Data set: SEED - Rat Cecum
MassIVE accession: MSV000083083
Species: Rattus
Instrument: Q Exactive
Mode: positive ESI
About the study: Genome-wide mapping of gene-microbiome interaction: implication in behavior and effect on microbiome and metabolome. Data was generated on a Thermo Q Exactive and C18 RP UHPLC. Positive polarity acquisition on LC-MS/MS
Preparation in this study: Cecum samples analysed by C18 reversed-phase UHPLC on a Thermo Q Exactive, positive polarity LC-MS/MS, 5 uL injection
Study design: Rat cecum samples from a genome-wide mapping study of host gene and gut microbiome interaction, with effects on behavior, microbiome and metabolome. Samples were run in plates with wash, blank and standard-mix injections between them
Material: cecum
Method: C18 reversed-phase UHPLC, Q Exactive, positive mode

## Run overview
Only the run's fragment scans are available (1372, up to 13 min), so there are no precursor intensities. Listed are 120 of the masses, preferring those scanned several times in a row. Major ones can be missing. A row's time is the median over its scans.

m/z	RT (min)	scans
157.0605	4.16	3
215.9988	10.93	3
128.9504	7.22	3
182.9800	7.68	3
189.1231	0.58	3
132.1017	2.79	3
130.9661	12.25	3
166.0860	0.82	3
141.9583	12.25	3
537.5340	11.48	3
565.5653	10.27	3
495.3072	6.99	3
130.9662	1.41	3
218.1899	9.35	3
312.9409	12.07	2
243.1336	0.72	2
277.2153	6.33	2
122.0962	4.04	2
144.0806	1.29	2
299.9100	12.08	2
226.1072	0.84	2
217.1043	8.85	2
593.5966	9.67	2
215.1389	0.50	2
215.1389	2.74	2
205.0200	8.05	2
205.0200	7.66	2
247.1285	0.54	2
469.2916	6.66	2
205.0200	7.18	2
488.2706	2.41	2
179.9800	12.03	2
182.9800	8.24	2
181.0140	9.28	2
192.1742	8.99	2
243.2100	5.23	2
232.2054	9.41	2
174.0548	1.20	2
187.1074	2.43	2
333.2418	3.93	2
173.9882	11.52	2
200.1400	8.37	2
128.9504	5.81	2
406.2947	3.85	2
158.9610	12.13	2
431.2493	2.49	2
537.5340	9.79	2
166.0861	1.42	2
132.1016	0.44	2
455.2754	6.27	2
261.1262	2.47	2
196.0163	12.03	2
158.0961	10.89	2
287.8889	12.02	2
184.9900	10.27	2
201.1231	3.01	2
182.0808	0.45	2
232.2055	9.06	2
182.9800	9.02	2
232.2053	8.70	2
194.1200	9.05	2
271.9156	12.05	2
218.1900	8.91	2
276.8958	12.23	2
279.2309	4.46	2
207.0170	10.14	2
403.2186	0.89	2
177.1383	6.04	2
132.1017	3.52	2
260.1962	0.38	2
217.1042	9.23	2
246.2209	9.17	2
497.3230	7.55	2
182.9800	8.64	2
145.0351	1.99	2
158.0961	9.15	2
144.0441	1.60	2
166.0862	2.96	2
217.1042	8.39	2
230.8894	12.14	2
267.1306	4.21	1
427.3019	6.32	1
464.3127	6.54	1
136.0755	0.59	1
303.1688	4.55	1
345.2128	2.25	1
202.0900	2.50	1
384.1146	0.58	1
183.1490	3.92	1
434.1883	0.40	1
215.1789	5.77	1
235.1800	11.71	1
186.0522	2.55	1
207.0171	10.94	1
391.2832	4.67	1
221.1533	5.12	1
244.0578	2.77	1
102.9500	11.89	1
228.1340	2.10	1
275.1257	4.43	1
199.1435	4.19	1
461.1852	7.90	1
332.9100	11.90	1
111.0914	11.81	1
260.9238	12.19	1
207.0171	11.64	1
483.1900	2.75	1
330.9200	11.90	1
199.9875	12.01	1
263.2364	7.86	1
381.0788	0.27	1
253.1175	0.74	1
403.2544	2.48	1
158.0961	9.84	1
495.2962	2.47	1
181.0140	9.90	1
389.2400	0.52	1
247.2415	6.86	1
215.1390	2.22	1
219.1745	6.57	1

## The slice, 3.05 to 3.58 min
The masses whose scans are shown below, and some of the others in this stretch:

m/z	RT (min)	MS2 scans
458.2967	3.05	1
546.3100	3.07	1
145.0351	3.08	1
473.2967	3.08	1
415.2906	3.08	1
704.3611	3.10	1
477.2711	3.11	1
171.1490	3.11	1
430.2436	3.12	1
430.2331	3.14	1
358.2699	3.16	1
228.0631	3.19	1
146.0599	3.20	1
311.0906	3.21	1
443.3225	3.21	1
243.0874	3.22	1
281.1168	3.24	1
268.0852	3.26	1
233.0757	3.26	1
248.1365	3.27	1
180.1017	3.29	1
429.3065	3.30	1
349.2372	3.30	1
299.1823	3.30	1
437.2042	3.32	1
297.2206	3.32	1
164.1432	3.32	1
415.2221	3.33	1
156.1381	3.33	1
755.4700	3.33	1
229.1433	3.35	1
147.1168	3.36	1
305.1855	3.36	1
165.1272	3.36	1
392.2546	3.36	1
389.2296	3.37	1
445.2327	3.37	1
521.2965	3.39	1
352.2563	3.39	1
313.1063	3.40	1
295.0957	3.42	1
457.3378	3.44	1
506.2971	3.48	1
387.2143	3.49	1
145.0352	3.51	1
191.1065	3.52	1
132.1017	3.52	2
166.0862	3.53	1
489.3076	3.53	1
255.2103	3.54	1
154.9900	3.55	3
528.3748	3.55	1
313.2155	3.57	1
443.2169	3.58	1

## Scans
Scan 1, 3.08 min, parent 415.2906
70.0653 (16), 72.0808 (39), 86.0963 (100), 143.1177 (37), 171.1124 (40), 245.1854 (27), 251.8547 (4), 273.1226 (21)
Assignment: [M+H]+ of C20H38N4O5; a weak lead is CC(C)CC(NC(=O)C(CC(C)C)NC(=O)C(NC(=O)C(C)N)C(C)C)C(=O)O or something close to it. Class: Polypeptides.
Assigned peaks: 70.0653 = C4H8N+; 72.0808 = C4H10N+; 86.0963 = C5H12N+; 143.1177 = C7H15N2O+; 171.1124 = C8H15N2O2+; 245.1854 = C12H25N2O3+

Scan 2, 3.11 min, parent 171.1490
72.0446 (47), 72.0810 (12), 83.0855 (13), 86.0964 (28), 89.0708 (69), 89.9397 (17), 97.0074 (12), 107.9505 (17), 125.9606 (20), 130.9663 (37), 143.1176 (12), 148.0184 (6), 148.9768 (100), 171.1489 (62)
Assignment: Ion formula probably C9H19N2O+.

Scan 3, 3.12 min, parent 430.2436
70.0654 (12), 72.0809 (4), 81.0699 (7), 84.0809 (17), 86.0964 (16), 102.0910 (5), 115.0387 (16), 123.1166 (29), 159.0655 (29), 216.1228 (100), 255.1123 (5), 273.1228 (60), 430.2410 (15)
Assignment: Tentatively COC(=O)CCC(=O)OCCN1C(C)(C)CC(OC(=O)CCC(=O)OC)CC1(C)C (C21H35NO8, [M+H]+). This scan alone may not settle the call.
Assigned peaks: 70.0654 = C4H8N+; 72.0809 = C4H10N+; 81.0699 = C6H9+; 84.0809 = C5H10N+; 86.0964 = C5H12N+; 102.0910 = C5H12NO+; 115.0387 = C5H7O3+; 123.1166 = C9H15+; 159.0655 = C7H11O4+; 216.1228 = C10H18NO4+; 430.2410 = C21H36NO8+ (precursor)
Possible structures for C21H35NO8 [M+H]+ (probability): COC(=O)CCC(=O)OCCN1C(C)(C)CC(OC(=O)CCC(=O)OC)CC1(C)C: 59%; none of these: 41%

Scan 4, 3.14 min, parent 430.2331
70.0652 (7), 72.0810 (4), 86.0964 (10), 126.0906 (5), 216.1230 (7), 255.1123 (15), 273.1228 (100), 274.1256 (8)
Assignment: Likely formula C23H31N3O5 ([M+H]+, ion C23H32N3O5+).
Assigned peaks: 70.0652 = C4H8N+; 72.0810 = C4H10N+; 86.0964 = C5H12N+; 126.0906 = C7H12NO+; 216.1230 = C10H18NO4+; 255.1123 = C15H15N2O2+; 273.1228 = C15H17N2O3+

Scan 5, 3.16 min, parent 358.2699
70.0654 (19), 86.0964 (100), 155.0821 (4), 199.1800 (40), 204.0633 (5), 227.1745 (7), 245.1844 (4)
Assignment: Likely formula C18H35N3O4 ([M+H]+, ion C18H36N3O4+).
Assigned peaks: 70.0654 = C4H8N+; 86.0964 = C5H12N+; 155.0821 = C7H11N2O2+; 199.1800 = C11H23N2O+; 227.1745 = C12H23N2O2+
Possible structures for C18H35N3O4 [M+H]+ (probability): Leu-leu-leu, CC(C)CC(N)C(=O)NC(CC(C)C)C(=O)NC(CC(C)C)C(=O)O: 15%; Ile-Ile-Ile, CCC(C)C(N)C(=O)NC(C(=O)NC(C(=O)O)C(C)CC)C(C)CC: 4%; none of these: 81%

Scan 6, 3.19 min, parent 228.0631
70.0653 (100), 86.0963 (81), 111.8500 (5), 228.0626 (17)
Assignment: Likely formula C11H11NO3 ([M+Na]+, ion C11H11NNaO3+). This ion alone may not settle the call.
Assigned peaks: 70.0653 = C4H8N+; 228.0626 = C11H11NNaO3+ (precursor)

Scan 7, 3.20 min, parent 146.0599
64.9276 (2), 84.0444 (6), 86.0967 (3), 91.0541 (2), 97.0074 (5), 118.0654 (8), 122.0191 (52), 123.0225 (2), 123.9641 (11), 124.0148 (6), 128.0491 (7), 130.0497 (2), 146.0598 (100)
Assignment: Composition C9H8NO+; not identified further.

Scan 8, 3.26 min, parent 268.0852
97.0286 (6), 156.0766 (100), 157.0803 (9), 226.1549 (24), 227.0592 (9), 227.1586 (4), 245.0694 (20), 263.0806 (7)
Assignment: Fragments with one fitting formula: 156.0766 C6H10N3O2+, 97.0286 C5H5O2+.

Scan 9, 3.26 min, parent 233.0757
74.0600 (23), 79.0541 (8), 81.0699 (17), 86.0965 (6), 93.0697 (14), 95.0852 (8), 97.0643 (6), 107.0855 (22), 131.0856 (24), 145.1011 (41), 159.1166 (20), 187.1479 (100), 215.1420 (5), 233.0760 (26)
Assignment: Fragments with one fitting formula: 145.1011 C11H13+, 131.0856 C10H11+, 107.0855 C8H11+, 93.0697 C7H9+, 81.0699 C6H9+, 79.0541 C6H7+, 74.0600 C3H8NO+.

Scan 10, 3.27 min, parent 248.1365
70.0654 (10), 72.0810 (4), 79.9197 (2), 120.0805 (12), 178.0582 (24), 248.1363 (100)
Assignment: Fragments with one fitting formula: 120.0805 C8H10N+, 72.0810 C4H10N+, 70.0654 C4H8N+. Possible markers: 120.0805 (phenylalanine immonium), 70.0654 (proline immonium).

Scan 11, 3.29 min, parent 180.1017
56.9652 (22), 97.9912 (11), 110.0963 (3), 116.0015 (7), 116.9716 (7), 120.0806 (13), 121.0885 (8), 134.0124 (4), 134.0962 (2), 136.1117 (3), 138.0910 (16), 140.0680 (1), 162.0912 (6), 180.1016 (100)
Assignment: Composition C10H14NO2+; not identified further.

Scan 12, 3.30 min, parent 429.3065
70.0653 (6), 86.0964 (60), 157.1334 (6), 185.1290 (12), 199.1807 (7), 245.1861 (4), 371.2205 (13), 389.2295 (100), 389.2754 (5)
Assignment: Ion formula probably C21H41N4O5+. Much of the strong signal is not assigned to this ion.

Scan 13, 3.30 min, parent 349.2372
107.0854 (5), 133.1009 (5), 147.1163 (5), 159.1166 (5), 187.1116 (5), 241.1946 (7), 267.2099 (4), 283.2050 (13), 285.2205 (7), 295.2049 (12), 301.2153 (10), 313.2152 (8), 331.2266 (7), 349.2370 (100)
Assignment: Tentatively Alfadolone, CC12CC(=O)C3C(CCC4CC(O)CCC43C)C1CCC2C(=O)CO (C21H32O4, [M+H]+).
Assigned peaks: 107.0854 = C8H11+; 133.1009 = C10H13+; 147.1163 = C11H15+; 159.1166 = C12H15+; 187.1116 = C13H15O+; 241.1946 = C18H25+; 267.2099 = C20H27+; 283.2050 = C20H27O+; 285.2205 = C20H29O+; 295.2049 = C21H27O+; 301.2153 = C20H29O2+; 313.2152 = C21H29O2+; 331.2266 = C21H31O3+; 349.2370 = C21H33O4+ (precursor)
Possible structures for C21H32O4 [M+H]+ (probability): Alfadolone, CC12CC(=O)C3C(CCC4CC(O)CCC43C)C1CCC2C(=O)CO: 61%; CC(=O)C1(O)CCC2C3CCC4CC(O)CCC4(C)C3C(=O)CC21C: 7%; CC12CCCCC1CCC1C2C2CC3(C(O)O2)C(C(=O)CO)CCC13: 5%; CC12CCC(O)CC1CCC1C2C(=O)CC2(C)C1CCC(=O)C2(C)O: 4%; none of these: 23%

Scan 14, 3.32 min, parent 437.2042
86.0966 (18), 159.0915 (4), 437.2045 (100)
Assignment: Likely formula C23H30N2O5 ([M+Na]+, ion C23H30N2NaO5+). Class: Phenols. This ion alone may not settle the call.
Assigned peaks: 86.0966 = C5H12N+; 159.0915 = C10H11N2+; 437.2045 = C23H30N2NaO5+ (precursor)

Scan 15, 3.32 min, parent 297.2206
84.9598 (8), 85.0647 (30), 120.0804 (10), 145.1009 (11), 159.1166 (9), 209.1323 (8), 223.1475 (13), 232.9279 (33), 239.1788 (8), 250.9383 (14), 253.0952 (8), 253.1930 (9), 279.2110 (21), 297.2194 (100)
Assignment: Losses from the precursor: H2O to 279.2110. Fragments with one fitting formula: 159.1166 C12H15+, 145.1009 C11H13+, 85.0647 C5H9O+.

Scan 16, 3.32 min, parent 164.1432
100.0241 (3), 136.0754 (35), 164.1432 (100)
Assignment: Composition C11H18N+; not identified further.

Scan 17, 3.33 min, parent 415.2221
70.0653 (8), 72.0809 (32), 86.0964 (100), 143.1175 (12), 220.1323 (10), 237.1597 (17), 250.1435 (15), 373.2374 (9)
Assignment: Appears at about the same time as scan 14, and the two masses fit one molecule, C23H30N2O5, as [M+Na]+ there and [M+H]+ here. So this ion is probably C23H31N2O5+.
Assigned peaks: 70.0653 = C4H8N+; 72.0809 = C4H10N+; 86.0964 = C5H12N+; 143.1175 = C7H15N2O+; 220.1323 = C13H18NO2+; 237.1597 = C13H21N2O2+; 250.1435 = C14H20NO3+

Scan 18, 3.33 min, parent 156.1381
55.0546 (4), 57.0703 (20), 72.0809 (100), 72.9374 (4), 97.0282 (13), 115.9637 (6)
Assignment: Likely formula C9H17NO ([M+H]+, ion C9H18NO+).
Assigned peaks: 55.0546 = C4H7+; 57.0703 = C4H9+; 72.0809 = C4H10N+

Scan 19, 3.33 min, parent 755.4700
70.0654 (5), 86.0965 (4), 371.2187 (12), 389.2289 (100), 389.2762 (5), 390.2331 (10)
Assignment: [2M+Na]+ of C21H34O5; a weak lead is Arbaprostil, CCCCCC(C)(O)C=CC1C(O)CC(=O)C1CC=CCCCC(=O)O or something close to it. This ion alone may not settle the call.
Assigned peaks: 371.2187 = C21H32NaO4+; 389.2289 = C21H34NaO5+

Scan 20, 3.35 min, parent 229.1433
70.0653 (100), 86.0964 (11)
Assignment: Fragments with one fitting formula: 86.0964 C5H12N+, 70.0653 C4H8N+. Possible markers: 70.0653 (proline immonium).

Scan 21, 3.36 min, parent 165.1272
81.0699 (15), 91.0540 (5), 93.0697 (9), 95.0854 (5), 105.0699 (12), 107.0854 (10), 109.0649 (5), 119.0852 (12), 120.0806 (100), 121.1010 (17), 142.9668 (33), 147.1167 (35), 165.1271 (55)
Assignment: Losses from the precursor: H2O to 147.1167, C2H6O to 119.0852. Fragments with one fitting formula: 147.1167 C11H15+, 121.1010 C9H13+, 120.0806 C8H10N+, 119.0852 C9H11+, 107.0854 C8H11+, 105.0699 C8H9+, 95.0854 C7H11+, 93.0697 C7H9+, 91.0540 C7H7+, 81.0699 C6H9+. Possible markers: 120.0806 (phenylalanine immonium).

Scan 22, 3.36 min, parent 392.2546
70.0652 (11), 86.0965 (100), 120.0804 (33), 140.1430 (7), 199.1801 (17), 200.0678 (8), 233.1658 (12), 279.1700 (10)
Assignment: [M+H]+ of C21H33N3O4; a weak lead is Leu-Leu-Phe, CC(C)CC(N)C(=O)NC(CC(C)C)C(=O)NC(Cc1ccccc1)C(=O)O or something close to it. Class: Polypeptides.
Assigned peaks: 70.0652 = C4H8N+; 86.0965 = C5H12N+; 120.0804 = C8H10N+; 140.1430 = C9H18N+; 199.1801 = C11H23N2O+; 279.1700 = C15H23N2O3+
Possible structures for C21H33N3O4 [M+H]+ (probability): Leu-Leu-Phe, CC(C)CC(N)C(=O)NC(CC(C)C)C(=O)NC(Cc1ccccc1)C(=O)O: 21%; Ile-Leu-Phe, CCC(C)C(N)C(=O)NC(CC(C)C)C(=O)NC(Cc1ccccc1)C(=O)O: 5%; Leu-Ile-Phe, CCC(C)C(NC(=O)C(N)CC(C)C)C(=O)NC(Cc1ccccc1)C(=O)O: 5%; Ile-Ile-Phe, CCC(C)C(N)C(=O)NC(C(=O)NC(Cc1ccccc1)C(=O)O)C(C)CC: 4%; none of these: 65%

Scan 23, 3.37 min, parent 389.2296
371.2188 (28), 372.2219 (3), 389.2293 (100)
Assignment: Comes out with scan 19, and the two masses fit one molecule, C21H34O5, as [2M+Na]+ there and [M+Na]+ here. Tentatively Arbaprostil, CCCCCC(C)(O)C=CC1C(O)CC(=O)C1CC=CCCCC(=O)O (C21H34O5, [M+Na]+). Class: Fatty Acyls.
Assigned peaks: 371.2188 = C21H32NaO4+; 389.2293 = C21H34NaO5+ (precursor)
Possible structures for C21H34O5 [M+Na]+ (probability): Arbaprostil, CCCCCC(C)(O)C=CC1C(O)CC(=O)C1CC=CCCCC(=O)O: 68%; Prostaglandin E2 methyl ester, CCCCCC(O)C=CC1C(O)CC(=O)C1CC=CCCCC(=O)OC: 4%; none of these: 28%

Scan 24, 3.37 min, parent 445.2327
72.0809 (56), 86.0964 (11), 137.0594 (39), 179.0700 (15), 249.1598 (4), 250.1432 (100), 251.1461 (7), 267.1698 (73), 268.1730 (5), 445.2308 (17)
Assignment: Tentatively JBIR-94, COc1cc(CCC(=O)NCCCCNC(=O)CCc2ccc(O)c(OC)c2)ccc1O (C24H32N2O6, [M+H]+). Class: Phenols.
Assigned peaks: 72.0809 = C4H10N+; 86.0964 = C5H12N+; 137.0594 = C8H9O2+; 179.0700 = C10H11O3+; 249.1598 = C14H21N2O2+; 250.1432 = C14H20NO3+; 267.1698 = C14H23N2O3+; 445.2308 = C24H33N2O6+ (precursor)
Possible structures for C24H32N2O6 [M+H]+ (probability): JBIR-94, COc1cc(CCC(=O)NCCCCNC(=O)CCc2ccc(O)c(OC)c2)ccc1O: 70%; none of these: 30%

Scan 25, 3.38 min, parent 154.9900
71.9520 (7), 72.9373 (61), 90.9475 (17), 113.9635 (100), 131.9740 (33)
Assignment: Reads as inorganic or metal-containing ion.

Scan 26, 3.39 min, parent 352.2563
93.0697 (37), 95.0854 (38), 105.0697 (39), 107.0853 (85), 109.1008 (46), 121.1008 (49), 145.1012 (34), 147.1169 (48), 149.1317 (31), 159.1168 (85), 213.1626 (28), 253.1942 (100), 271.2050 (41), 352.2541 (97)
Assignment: Fragments with one fitting formula: 149.1317 C11H17+, 147.1169 C11H15+, 145.1012 C11H13+, 121.1008 C9H13+, 109.1008 C8H13+, 107.0853 C8H11+, 105.0697 C8H9+, 95.0854 C7H11+, 93.0697 C7H9+.

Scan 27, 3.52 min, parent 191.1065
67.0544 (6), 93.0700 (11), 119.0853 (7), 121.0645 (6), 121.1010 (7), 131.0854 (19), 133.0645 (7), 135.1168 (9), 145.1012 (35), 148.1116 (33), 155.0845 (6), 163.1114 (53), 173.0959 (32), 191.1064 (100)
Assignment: Tentatively Ligustilide, CCCC=C1OC(=O)C2=C1CCC=C2 (C12H14O2, [M+H]+).
Assigned peaks: 67.0544 = C5H7+; 93.0700 = C7H9+; 119.0853 = C9H11+; 121.0645 = C8H9O+; 121.1010 = C9H13+; 131.0854 = C10H11+; 133.0645 = C9H9O+; 135.1168 = C10H15+; 145.1012 = C11H13+; 155.0845 = C12H11+; 163.1114 = C11H15O+; 173.0959 = C12H13O+; 191.1064 = C12H15O2+ (precursor)
Possible structures for C12H14O2 [M+H]+ (probability): Ligustilide, CCCC=C1OC(=O)C2=C1CCC=C2: 61%; none of these: 39%

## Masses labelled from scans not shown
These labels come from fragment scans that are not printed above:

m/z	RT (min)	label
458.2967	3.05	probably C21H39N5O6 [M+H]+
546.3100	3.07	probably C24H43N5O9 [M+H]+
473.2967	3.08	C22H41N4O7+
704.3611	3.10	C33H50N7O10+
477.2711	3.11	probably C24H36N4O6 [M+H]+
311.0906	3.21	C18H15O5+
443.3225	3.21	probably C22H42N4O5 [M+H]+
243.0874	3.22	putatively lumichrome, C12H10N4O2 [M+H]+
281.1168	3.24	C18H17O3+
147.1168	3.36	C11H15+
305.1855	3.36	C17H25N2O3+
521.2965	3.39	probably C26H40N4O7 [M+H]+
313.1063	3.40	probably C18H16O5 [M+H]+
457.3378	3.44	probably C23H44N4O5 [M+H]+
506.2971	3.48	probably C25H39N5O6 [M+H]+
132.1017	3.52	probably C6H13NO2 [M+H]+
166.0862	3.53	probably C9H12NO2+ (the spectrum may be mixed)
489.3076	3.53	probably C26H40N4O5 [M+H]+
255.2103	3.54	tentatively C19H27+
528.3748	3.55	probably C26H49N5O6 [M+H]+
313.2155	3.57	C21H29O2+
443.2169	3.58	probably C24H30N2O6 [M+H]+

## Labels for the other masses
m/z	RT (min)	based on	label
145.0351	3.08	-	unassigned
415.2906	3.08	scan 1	tentatively CC(C)CC(NC(=O)C(CC(C)C)NC(=O)C(NC(=O)C(C)N)C(C)C)C(=O)O or an isomer, C20H38N4O5 [M+H]+
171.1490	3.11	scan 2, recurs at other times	tentatively C9H19N2O+ (perhaps background, or a peak's tail)
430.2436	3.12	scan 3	tentatively COC(=O)CCC(=O)OCCN1C(C)(C)CC(OC(=O)CCC(=O)OC)CC1(C)C, C21H35NO8 [M+H]+, usually a lab contaminant
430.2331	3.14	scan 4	probably C23H31N3O5 [M+H]+
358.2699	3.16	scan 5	probably C18H35N3O4 [M+H]+
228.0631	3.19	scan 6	probably C11H11NO3 [M+Na]+
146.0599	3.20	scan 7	probably C9H8NO+
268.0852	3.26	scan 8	unassigned
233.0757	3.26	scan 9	unassigned
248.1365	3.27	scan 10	unassigned
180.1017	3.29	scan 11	probably C10H14NO2+
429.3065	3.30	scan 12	tentatively C21H41N4O5+ (the spectrum may be mixed)
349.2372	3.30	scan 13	tentatively Alfadolone, C21H32O4 [M+H]+
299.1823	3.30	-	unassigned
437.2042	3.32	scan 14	probably C23H30N2O5 [M+Na]+
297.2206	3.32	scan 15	unassigned
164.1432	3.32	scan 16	probably C11H18N+
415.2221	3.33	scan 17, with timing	probably [M+H]+ of the molecule that gives 437.2042 (C23H30N2O5)
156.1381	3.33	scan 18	probably C9H17NO [M+H]+
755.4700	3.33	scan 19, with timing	probably [2M+Na]+ of the molecule that gives 389.2296 (tentatively Arbaprostil)
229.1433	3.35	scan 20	unassigned
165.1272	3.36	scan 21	unassigned
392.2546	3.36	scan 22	tentatively Leu-Leu-Phe or an isomer, C21H33N3O4 [M+H]+
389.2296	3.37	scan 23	tentatively Arbaprostil, C21H34O5 [M+Na]+
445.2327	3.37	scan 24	tentatively JBIR-94, C24H32N2O6 [M+H]+
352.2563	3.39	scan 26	unassigned
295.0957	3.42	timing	probably [M+H-H2O]+ of the molecule that gives 313.1063 (C18H16O5)
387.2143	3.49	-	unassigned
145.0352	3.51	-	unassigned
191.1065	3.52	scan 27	tentatively Ligustilide, C12H14O2 [M+H]+
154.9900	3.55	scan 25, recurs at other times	probably an inorganic or metal-containing ion (perhaps background, or a peak's tail)

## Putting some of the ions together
- At 3.32 min, 2 masses probably come from one molecule, C23H30N2O5: 437.2042 [M+Na]+ and 415.2221 [M+H]+.
- At 3.37 min, 2 masses probably come from one molecule, tentatively Arbaprostil (C21H34O5): 389.2296 [M+Na]+ and 755.4700 [2M+Na]+.
- At 3.40 min, 2 masses probably come from one molecule, C18H16O5: 313.1063 [M+H]+ and 295.0957 [M+H-H2O]+.